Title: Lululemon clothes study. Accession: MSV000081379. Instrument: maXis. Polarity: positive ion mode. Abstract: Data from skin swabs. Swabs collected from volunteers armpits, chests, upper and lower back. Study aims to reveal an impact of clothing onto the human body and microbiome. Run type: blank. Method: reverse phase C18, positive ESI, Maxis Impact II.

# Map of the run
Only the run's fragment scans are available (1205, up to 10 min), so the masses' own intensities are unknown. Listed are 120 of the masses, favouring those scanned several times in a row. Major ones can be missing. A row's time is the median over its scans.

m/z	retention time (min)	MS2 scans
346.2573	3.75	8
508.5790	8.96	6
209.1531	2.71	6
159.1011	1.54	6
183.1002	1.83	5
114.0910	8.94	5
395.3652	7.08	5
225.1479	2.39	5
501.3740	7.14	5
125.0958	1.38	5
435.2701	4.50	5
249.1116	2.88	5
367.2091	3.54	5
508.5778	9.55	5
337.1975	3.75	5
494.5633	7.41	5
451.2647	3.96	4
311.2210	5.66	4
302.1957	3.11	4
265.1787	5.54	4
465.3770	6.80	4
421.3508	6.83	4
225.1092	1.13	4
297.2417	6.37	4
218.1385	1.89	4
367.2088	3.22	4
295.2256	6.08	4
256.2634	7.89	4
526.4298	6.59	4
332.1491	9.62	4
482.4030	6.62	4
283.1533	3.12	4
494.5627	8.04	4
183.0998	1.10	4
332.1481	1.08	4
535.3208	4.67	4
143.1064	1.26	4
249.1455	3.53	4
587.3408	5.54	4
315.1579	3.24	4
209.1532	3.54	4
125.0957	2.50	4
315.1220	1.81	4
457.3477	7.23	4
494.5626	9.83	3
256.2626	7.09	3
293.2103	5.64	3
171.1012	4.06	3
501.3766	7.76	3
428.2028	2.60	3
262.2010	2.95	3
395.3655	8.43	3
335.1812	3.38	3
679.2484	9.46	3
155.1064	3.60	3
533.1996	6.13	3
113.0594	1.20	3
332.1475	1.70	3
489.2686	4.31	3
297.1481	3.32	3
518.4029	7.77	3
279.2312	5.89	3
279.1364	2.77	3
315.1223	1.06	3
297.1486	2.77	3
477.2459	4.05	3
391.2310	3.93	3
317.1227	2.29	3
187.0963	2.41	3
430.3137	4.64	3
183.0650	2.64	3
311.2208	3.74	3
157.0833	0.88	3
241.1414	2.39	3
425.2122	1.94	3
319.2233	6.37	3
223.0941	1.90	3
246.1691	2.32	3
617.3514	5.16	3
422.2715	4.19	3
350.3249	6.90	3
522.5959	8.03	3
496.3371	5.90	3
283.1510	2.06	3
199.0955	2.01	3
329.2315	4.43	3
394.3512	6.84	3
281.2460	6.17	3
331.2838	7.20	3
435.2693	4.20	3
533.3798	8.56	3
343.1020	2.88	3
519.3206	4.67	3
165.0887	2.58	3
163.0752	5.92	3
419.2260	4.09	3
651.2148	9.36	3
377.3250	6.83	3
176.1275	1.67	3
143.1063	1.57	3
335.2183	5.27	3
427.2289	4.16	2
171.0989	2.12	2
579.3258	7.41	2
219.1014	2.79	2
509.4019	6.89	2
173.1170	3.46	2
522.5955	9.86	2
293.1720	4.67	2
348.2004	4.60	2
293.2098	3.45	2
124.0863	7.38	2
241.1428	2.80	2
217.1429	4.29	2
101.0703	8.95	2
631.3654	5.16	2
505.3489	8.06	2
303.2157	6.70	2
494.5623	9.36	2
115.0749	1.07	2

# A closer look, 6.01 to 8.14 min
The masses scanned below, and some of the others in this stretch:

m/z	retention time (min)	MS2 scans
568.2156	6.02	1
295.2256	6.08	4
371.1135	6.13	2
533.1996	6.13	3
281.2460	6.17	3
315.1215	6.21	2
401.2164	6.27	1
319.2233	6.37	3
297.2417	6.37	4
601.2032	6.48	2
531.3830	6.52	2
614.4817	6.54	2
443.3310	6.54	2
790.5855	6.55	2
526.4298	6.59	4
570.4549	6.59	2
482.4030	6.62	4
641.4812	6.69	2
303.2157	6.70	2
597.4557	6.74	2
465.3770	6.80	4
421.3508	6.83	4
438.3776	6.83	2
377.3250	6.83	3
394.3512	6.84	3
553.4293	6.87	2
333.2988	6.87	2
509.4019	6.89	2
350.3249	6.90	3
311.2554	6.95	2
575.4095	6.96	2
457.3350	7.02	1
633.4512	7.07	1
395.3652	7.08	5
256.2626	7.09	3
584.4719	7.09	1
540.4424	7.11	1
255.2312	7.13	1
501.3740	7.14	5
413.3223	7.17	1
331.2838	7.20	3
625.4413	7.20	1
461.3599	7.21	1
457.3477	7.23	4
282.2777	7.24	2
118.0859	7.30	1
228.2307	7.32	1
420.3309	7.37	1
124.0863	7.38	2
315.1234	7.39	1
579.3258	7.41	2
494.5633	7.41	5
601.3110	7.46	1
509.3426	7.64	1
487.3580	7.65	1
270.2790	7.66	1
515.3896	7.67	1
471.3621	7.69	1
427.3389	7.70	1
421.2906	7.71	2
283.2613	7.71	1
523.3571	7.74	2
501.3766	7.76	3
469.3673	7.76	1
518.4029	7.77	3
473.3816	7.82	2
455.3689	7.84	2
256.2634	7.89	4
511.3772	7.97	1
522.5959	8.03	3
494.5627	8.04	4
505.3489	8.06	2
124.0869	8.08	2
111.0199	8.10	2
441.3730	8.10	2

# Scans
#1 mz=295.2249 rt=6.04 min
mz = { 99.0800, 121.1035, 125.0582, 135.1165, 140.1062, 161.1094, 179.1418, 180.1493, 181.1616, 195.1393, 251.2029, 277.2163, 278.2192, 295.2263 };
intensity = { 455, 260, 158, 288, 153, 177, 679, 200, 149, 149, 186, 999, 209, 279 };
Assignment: Ion formula C18H31O3+; adduct and structure open.
Peak assignments: 99.0800 C6H11O+; 125.0582 C7H9O2+; 135.1165 C10H15+; 179.1418 C12H19O+; 195.1393 C12H19O2+; 251.2029 C16H27O2+ (loss of C2H4O); 277.2163 C18H29O2+ (loss of H2O); 295.2263 C18H31O3+ precursor

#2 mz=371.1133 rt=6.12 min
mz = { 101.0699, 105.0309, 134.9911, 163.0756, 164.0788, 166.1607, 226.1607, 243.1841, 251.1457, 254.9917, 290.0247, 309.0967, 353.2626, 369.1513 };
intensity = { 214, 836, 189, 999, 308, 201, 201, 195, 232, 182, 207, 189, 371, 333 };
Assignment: By mass alone: 166.1607 C11H20N+, 101.0699 C4H9N2O+.

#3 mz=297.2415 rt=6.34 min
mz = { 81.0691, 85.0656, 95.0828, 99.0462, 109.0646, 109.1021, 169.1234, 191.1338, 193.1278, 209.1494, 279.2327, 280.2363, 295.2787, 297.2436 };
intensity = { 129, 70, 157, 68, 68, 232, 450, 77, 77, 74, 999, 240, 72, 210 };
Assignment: Ion formula C18H33O3+; adduct and structure open.
Peak assignments: 81.0691 C6H9+; 85.0656 C5H9O+; 109.0646 C7H9O+; 109.1021 C8H13+; 169.1234 C10H17O2+; 279.2327 C18H31O2+ (loss of H2O); 297.2436 C18H33O3+ precursor

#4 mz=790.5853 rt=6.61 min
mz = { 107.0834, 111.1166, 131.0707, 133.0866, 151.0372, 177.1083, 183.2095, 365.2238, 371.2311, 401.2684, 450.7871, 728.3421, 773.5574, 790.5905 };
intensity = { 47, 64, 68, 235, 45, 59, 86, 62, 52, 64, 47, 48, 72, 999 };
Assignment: Losses from the precursor: NH3 to 773.5574. By mass alone: 111.1166 C8H15+.

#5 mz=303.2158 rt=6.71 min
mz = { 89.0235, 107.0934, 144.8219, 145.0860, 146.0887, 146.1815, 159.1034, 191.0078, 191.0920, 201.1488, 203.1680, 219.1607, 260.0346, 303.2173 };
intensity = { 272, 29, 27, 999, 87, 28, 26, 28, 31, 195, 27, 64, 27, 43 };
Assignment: Ion C16H31O5+, likely [M+H]+ of C16H30O5; structure open. Class: Fatty Acyls.
Peak assignments: 89.0235 C3H5O3+; 145.0860 C7H13O3+; 201.1488 C11H21O3+; 219.1607 C11H23O4+ (loss of C5H8O); 303.2173 C16H31O5+ precursor
Ranked candidates for C16H30O5 [M+H]+: 50% dibutyl 2-butoxybutanedioate, CCCCOC(=O)CC(OCCCC)C(=O)OCCCC; 15% bis(2-methylpropyl) 2-(2-methylpropoxy)butanedioate, CC(C)COC(=O)CC(OCC(C)C)C(=O)OCC(C)C; 35% something else

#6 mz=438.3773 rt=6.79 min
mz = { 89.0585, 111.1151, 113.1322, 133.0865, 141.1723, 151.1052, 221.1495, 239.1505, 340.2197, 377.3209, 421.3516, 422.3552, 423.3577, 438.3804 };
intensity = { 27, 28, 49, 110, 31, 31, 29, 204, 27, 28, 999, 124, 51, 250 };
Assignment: Ion C23H52NO6+, likely [M+NH4]+ of C23H48O6; structure open. Class: Organooxygen compounds.
Peak assignments: 113.1322 C8H17+; 239.1505 C10H23O6+; 421.3516 C23H49O6+ (loss of NH3); 438.3804 C23H52NO6+ precursor
Ranked candidates for C23H48O6 [M+NH4]+: 37% 2-[2-[2-[2-(2-tridecoxyethoxy)ethoxy]ethoxy]ethoxy]ethanol, CCCCCCCCCCCCCOCCOCCOCCOCCOCCO; 3% CCCCCCCCCCC(C)COCCOCCOCCOCCOCCO (in silico); 60% something else

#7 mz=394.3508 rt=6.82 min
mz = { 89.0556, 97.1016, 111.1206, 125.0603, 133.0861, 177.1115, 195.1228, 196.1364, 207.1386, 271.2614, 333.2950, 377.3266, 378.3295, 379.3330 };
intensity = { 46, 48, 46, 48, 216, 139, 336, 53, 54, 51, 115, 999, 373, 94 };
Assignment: Ion C21H48NO5+, likely [M+NH4]+ of C21H44O5; structure open. Class: Organooxygen compounds.
Peak assignments: 97.1016 C7H13+; 125.0603 C7H9O2+; 195.1228 C8H19O5+; 377.3266 C21H45O5+ (loss of NH3)
Ranked candidates for C21H44O5 [M+NH4]+: 24% 2-[2-[2-(2-tridecoxyethoxy)ethoxy]ethoxy]ethanol, CCCCCCCCCCCCCOCCOCCOCCOCCO; 10% 2-[2-[2-[2-(11-methyldodecoxy)ethoxy]ethoxy]ethoxy]ethanol, CC(C)CCCCCCCCCCOCCOCCOCCOCCO; 3% CCCCCCCCCC(C)CCOCCOCCOCCOCCO (in silico); 63% something else

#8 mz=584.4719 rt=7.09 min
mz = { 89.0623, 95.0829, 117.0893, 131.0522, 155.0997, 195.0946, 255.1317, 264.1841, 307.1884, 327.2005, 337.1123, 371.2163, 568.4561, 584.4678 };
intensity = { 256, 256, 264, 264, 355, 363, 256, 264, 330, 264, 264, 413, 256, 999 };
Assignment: Tentative composition C30H66NO9+. This scan alone may not settle the call.

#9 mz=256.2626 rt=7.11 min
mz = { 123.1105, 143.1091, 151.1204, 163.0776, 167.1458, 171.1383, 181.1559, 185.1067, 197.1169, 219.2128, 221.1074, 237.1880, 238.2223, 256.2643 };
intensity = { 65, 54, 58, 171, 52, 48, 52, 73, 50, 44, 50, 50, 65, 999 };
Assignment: Ion formula C16H34NO+; adduct and structure open. This scan alone may not settle the call.

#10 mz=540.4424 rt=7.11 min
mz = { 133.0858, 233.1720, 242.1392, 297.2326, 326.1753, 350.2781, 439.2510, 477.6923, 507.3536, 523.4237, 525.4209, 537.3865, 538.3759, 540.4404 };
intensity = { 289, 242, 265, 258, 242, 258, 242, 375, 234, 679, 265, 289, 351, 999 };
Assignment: Tentative composition C28H62NO8+. This scan alone may not settle the call.

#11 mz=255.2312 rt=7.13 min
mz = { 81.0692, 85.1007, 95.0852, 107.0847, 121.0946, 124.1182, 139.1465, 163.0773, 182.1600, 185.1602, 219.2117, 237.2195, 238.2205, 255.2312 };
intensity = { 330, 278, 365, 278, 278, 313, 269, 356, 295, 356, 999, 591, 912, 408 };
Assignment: Ion formula C16H31O2+; adduct and structure open. Some main peaks are unassigned, so the spectrum may be mixed.

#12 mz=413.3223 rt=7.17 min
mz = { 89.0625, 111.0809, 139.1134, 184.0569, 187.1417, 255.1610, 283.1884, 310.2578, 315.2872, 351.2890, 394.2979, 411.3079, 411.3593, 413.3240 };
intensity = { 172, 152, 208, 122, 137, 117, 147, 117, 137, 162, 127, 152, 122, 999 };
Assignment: Tentative composition C22H46NaO5+. This ion alone may not settle the call.

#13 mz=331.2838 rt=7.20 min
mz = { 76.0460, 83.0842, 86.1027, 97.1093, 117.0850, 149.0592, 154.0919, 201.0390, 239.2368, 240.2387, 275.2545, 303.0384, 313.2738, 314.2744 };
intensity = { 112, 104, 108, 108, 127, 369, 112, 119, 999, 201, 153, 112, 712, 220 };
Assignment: Ion formula C19H39O4+; adduct and structure open.

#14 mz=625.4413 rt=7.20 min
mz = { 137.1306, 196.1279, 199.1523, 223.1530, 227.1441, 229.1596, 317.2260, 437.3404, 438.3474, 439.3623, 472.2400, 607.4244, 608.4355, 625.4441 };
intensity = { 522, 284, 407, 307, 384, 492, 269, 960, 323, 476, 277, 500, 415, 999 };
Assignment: No confident match or formula.

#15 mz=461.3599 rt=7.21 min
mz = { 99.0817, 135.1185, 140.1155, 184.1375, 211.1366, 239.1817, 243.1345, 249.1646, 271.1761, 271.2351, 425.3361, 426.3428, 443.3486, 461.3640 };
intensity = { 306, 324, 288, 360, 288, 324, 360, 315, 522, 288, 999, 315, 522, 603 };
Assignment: Tentative composition C29H49O4+. This scan alone may not settle the call. Some main peaks are unassigned, so the spectrum may be mixed.

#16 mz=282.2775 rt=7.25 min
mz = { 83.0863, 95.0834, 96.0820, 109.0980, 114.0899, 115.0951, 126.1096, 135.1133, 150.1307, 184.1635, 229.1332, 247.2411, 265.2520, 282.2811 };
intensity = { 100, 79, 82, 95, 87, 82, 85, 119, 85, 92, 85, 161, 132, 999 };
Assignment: Tentatively the lipid FA 18:1 amide (C18H35NO, [M+H]+).

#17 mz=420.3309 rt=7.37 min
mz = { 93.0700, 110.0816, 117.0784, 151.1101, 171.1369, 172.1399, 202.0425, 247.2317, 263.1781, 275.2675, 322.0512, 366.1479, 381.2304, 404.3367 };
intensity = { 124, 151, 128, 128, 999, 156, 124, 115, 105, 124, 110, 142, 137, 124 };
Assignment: Tentative composition C22H46NO6+. This scan alone may not settle the call.

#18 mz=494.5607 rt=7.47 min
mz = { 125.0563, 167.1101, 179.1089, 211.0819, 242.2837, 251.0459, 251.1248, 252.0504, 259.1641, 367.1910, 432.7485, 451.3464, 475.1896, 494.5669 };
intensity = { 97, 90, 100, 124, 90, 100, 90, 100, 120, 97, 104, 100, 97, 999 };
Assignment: Tentative composition C34H72N+. This scan alone may not settle the call.

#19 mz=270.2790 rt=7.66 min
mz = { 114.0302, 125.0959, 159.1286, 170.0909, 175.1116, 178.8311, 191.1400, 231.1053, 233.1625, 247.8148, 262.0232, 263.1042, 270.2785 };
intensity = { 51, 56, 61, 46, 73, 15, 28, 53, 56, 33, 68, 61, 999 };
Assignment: Tentative composition C17H36NO+. This scan alone may not settle the call.

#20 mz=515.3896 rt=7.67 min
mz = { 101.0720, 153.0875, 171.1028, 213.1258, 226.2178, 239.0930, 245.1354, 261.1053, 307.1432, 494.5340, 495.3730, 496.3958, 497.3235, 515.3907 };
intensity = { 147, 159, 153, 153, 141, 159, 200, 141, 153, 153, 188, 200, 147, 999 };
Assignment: Ion formula C27H56NaO7+; adduct and structure open. This ion alone may not settle the call.

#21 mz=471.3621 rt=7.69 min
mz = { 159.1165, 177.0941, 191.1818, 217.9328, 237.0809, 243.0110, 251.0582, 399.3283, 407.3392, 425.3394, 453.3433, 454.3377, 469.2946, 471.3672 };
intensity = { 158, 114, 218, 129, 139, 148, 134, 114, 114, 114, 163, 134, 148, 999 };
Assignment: Tentative composition C25H52NaO6+. This ion alone may not settle the call.

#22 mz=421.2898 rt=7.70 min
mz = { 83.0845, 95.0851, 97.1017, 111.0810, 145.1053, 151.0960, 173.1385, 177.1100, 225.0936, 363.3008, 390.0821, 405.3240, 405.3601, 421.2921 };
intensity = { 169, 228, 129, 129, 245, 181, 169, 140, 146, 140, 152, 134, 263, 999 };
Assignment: Tentative composition C23H42NaO5+. This ion alone may not settle the call.

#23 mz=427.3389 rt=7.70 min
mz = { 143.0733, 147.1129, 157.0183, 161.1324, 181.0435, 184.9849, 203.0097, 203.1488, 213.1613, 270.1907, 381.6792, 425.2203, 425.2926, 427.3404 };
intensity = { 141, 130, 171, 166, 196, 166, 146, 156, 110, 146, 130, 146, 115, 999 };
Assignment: Ion formula C23H48NaO5+; adduct and structure open. This ion alone may not settle the call.

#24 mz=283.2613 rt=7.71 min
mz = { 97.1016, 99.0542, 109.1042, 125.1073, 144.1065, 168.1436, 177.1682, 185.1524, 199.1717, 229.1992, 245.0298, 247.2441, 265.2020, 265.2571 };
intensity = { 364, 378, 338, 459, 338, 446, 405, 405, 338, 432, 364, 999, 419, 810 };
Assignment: Tentative composition C18H35O2+. Some main peaks are unassigned, so the spectrum may be mixed.

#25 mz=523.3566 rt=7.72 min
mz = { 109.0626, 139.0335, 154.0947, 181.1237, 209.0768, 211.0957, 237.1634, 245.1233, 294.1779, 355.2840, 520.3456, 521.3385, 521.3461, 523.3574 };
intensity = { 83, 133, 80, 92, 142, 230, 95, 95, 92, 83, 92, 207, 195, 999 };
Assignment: Tentative composition C28H52NaO7+. This ion alone may not settle the call.

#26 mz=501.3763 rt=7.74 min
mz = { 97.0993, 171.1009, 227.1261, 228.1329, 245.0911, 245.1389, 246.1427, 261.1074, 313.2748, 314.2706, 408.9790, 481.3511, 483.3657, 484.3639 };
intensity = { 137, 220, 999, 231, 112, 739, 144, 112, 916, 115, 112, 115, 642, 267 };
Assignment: Tentative composition C28H53O7+.
Peak assignments: 97.0993 C7H13+; 171.1009 C9H15O3+; 227.1261 C12H19O4+; 245.1389 C12H21O5+; 313.2748 C19H37O3+; 483.3657 C28H51O6+ (loss of H2O)

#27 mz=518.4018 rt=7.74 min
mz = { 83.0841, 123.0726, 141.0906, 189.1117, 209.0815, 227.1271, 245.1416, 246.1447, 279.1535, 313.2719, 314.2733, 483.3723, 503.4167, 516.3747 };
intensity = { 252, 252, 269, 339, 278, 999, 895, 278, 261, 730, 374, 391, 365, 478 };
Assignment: Ion formula C28H56NO7+; adduct and structure open. This scan alone may not settle the call.

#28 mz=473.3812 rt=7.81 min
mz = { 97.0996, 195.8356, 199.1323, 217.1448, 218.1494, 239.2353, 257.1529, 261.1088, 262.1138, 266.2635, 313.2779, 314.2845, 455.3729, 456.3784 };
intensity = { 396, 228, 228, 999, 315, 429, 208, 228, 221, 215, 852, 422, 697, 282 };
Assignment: Ion formula C27H53O6+; adduct and structure open. This scan alone may not settle the call.

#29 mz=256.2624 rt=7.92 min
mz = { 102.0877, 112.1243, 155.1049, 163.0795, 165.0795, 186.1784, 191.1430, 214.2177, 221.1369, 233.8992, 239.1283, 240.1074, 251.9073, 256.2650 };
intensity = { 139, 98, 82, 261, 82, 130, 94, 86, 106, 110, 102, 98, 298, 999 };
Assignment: Tentative composition C16H34NO+. This scan alone may not settle the call.

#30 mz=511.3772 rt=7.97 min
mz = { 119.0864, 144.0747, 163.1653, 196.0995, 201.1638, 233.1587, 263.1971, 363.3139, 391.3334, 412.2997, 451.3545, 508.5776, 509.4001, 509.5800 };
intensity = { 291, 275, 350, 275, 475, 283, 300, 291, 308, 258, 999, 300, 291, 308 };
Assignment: Tentative composition C33H51O4+. This scan alone may not settle the call. Some main peaks are unassigned, so the spectrum may be mixed.

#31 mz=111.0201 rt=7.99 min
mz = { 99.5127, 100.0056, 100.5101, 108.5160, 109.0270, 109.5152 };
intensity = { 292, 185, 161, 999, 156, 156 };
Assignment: Tentative composition C2H8O3P+. This scan alone may not settle the call. Some main peaks are unassigned, so the spectrum may be mixed.

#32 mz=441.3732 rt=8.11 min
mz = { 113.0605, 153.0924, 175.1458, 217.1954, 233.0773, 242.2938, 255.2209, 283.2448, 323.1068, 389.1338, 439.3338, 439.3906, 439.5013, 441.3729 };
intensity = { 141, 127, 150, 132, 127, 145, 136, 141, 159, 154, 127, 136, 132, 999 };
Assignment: Tentative composition C30H49O2+. Some main peaks are unassigned, so the spectrum may be mixed.

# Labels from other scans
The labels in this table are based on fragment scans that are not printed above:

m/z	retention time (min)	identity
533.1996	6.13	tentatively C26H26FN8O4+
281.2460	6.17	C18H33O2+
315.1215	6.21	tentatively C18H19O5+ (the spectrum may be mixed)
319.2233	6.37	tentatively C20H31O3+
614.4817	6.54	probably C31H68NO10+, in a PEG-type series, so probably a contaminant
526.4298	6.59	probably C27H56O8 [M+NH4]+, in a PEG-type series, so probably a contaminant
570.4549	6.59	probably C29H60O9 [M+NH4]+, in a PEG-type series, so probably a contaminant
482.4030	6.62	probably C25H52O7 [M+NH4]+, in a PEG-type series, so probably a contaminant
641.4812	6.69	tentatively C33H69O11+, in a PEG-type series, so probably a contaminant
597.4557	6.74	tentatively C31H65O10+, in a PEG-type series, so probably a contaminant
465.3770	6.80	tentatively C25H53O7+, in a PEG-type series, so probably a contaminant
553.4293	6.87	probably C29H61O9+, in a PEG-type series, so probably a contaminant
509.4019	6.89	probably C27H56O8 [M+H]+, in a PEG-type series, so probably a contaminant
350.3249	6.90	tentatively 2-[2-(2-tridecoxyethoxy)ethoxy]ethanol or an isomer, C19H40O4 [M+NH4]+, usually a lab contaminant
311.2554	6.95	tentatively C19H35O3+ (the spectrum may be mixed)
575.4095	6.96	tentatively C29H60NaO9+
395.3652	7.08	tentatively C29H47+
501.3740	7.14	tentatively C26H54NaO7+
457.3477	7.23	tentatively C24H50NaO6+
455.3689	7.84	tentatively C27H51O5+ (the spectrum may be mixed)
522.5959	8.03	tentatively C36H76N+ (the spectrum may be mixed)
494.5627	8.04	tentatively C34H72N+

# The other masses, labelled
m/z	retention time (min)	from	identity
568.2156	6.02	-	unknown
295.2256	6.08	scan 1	C18H31O3+
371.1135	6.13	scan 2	unknown
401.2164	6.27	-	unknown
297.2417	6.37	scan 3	C18H33O3+
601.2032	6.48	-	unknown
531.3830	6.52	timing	probably [M+Na]+ of the molecule that gives 526.4298 (C27H56O8), in a PEG-type series, so probably a contaminant
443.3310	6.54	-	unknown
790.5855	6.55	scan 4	unknown
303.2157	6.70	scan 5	probably C16H30O5 [M+H]+
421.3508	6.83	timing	probably [M+H]+ of the molecule that gives 438.3776 (C23H48O6), in a PEG-type series, so probably a contaminant
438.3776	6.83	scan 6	probably C23H48O6 [M+NH4]+, in a PEG-type series, so probably a contaminant
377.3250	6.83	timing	probably [M+H]+ of the molecule that gives 394.3512 (C21H44O5), in a PEG-type series, so probably a contaminant
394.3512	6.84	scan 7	probably C21H44O5 [M+NH4]+, in a PEG-type series, so probably a contaminant
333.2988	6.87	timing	probably [M+H]+ of the molecule that gives 350.3249 (tentatively 2-[2-(2-tridecoxyethoxy)ethoxy]ethanol or an isomer), usually a lab contaminant
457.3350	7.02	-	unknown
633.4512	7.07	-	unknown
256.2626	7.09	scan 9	probably C16H34NO+
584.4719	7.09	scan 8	tentatively C30H66NO9+
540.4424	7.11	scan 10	tentatively C28H62NO8+
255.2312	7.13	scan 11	probably C16H31O2+ (the spectrum may be mixed)
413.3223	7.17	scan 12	tentatively C22H46NaO5+
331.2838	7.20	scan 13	probably C19H39O4+
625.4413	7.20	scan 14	unknown
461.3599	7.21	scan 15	tentatively C29H49O4+ (the spectrum may be mixed)
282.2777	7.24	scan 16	tentatively FA 18:1 amide, C18H35NO [M+H]+, usually a lab contaminant
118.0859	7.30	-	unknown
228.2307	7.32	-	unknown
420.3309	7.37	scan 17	tentatively C22H46NO6+
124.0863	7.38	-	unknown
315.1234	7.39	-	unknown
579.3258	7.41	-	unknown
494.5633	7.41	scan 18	tentatively C34H72N+
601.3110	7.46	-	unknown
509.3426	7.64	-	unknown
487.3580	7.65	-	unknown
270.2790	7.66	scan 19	tentatively C17H36NO+
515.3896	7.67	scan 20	probably C27H56NaO7+
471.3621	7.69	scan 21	tentatively C25H52NaO6+
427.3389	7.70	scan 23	probably C23H48NaO5+
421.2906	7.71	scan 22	tentatively C23H42NaO5+
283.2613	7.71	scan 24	tentatively C18H35O2+ (the spectrum may be mixed)
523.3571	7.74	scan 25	tentatively C28H52NaO7+
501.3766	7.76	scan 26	tentatively C28H53O7+
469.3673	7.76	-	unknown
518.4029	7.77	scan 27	probably C28H56NO7+
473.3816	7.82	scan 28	probably C27H53O6+
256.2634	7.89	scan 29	tentatively C16H34NO+
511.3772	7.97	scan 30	tentatively C33H51O4+ (the spectrum may be mixed)
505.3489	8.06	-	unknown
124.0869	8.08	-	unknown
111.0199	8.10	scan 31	tentatively C2H8O3P+ (the spectrum may be mixed)
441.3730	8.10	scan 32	tentatively C30H49O2+ (the spectrum may be mixed)

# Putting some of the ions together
- At 6.59 min, 2 masses probably come from one molecule, C27H56O8, in a PEG-type series, so probably a contaminant: 526.4298 [M+NH4]+ and 531.3830 [M+Na]+.
- At 6.83 min, 2 masses probably come from one molecule, C23H48O6, in a PEG-type series, so probably a contaminant: 438.3776 [M+NH4]+ and 421.3508 [M+H]+.
- At 6.84 min, 2 masses probably come from one molecule, C21H44O5, in a PEG-type series, so probably a contaminant: 394.3512 [M+NH4]+ and 377.3250 [M+H]+.
- At 6.90 min, 2 masses probably come from one molecule, tentatively 2-[2-(2-tridecoxyethoxy)ethoxy]ethanol or an isomer (C19H40O4), usually a lab contaminant: 350.3249 [M+NH4]+ and 333.2988 [M+H]+.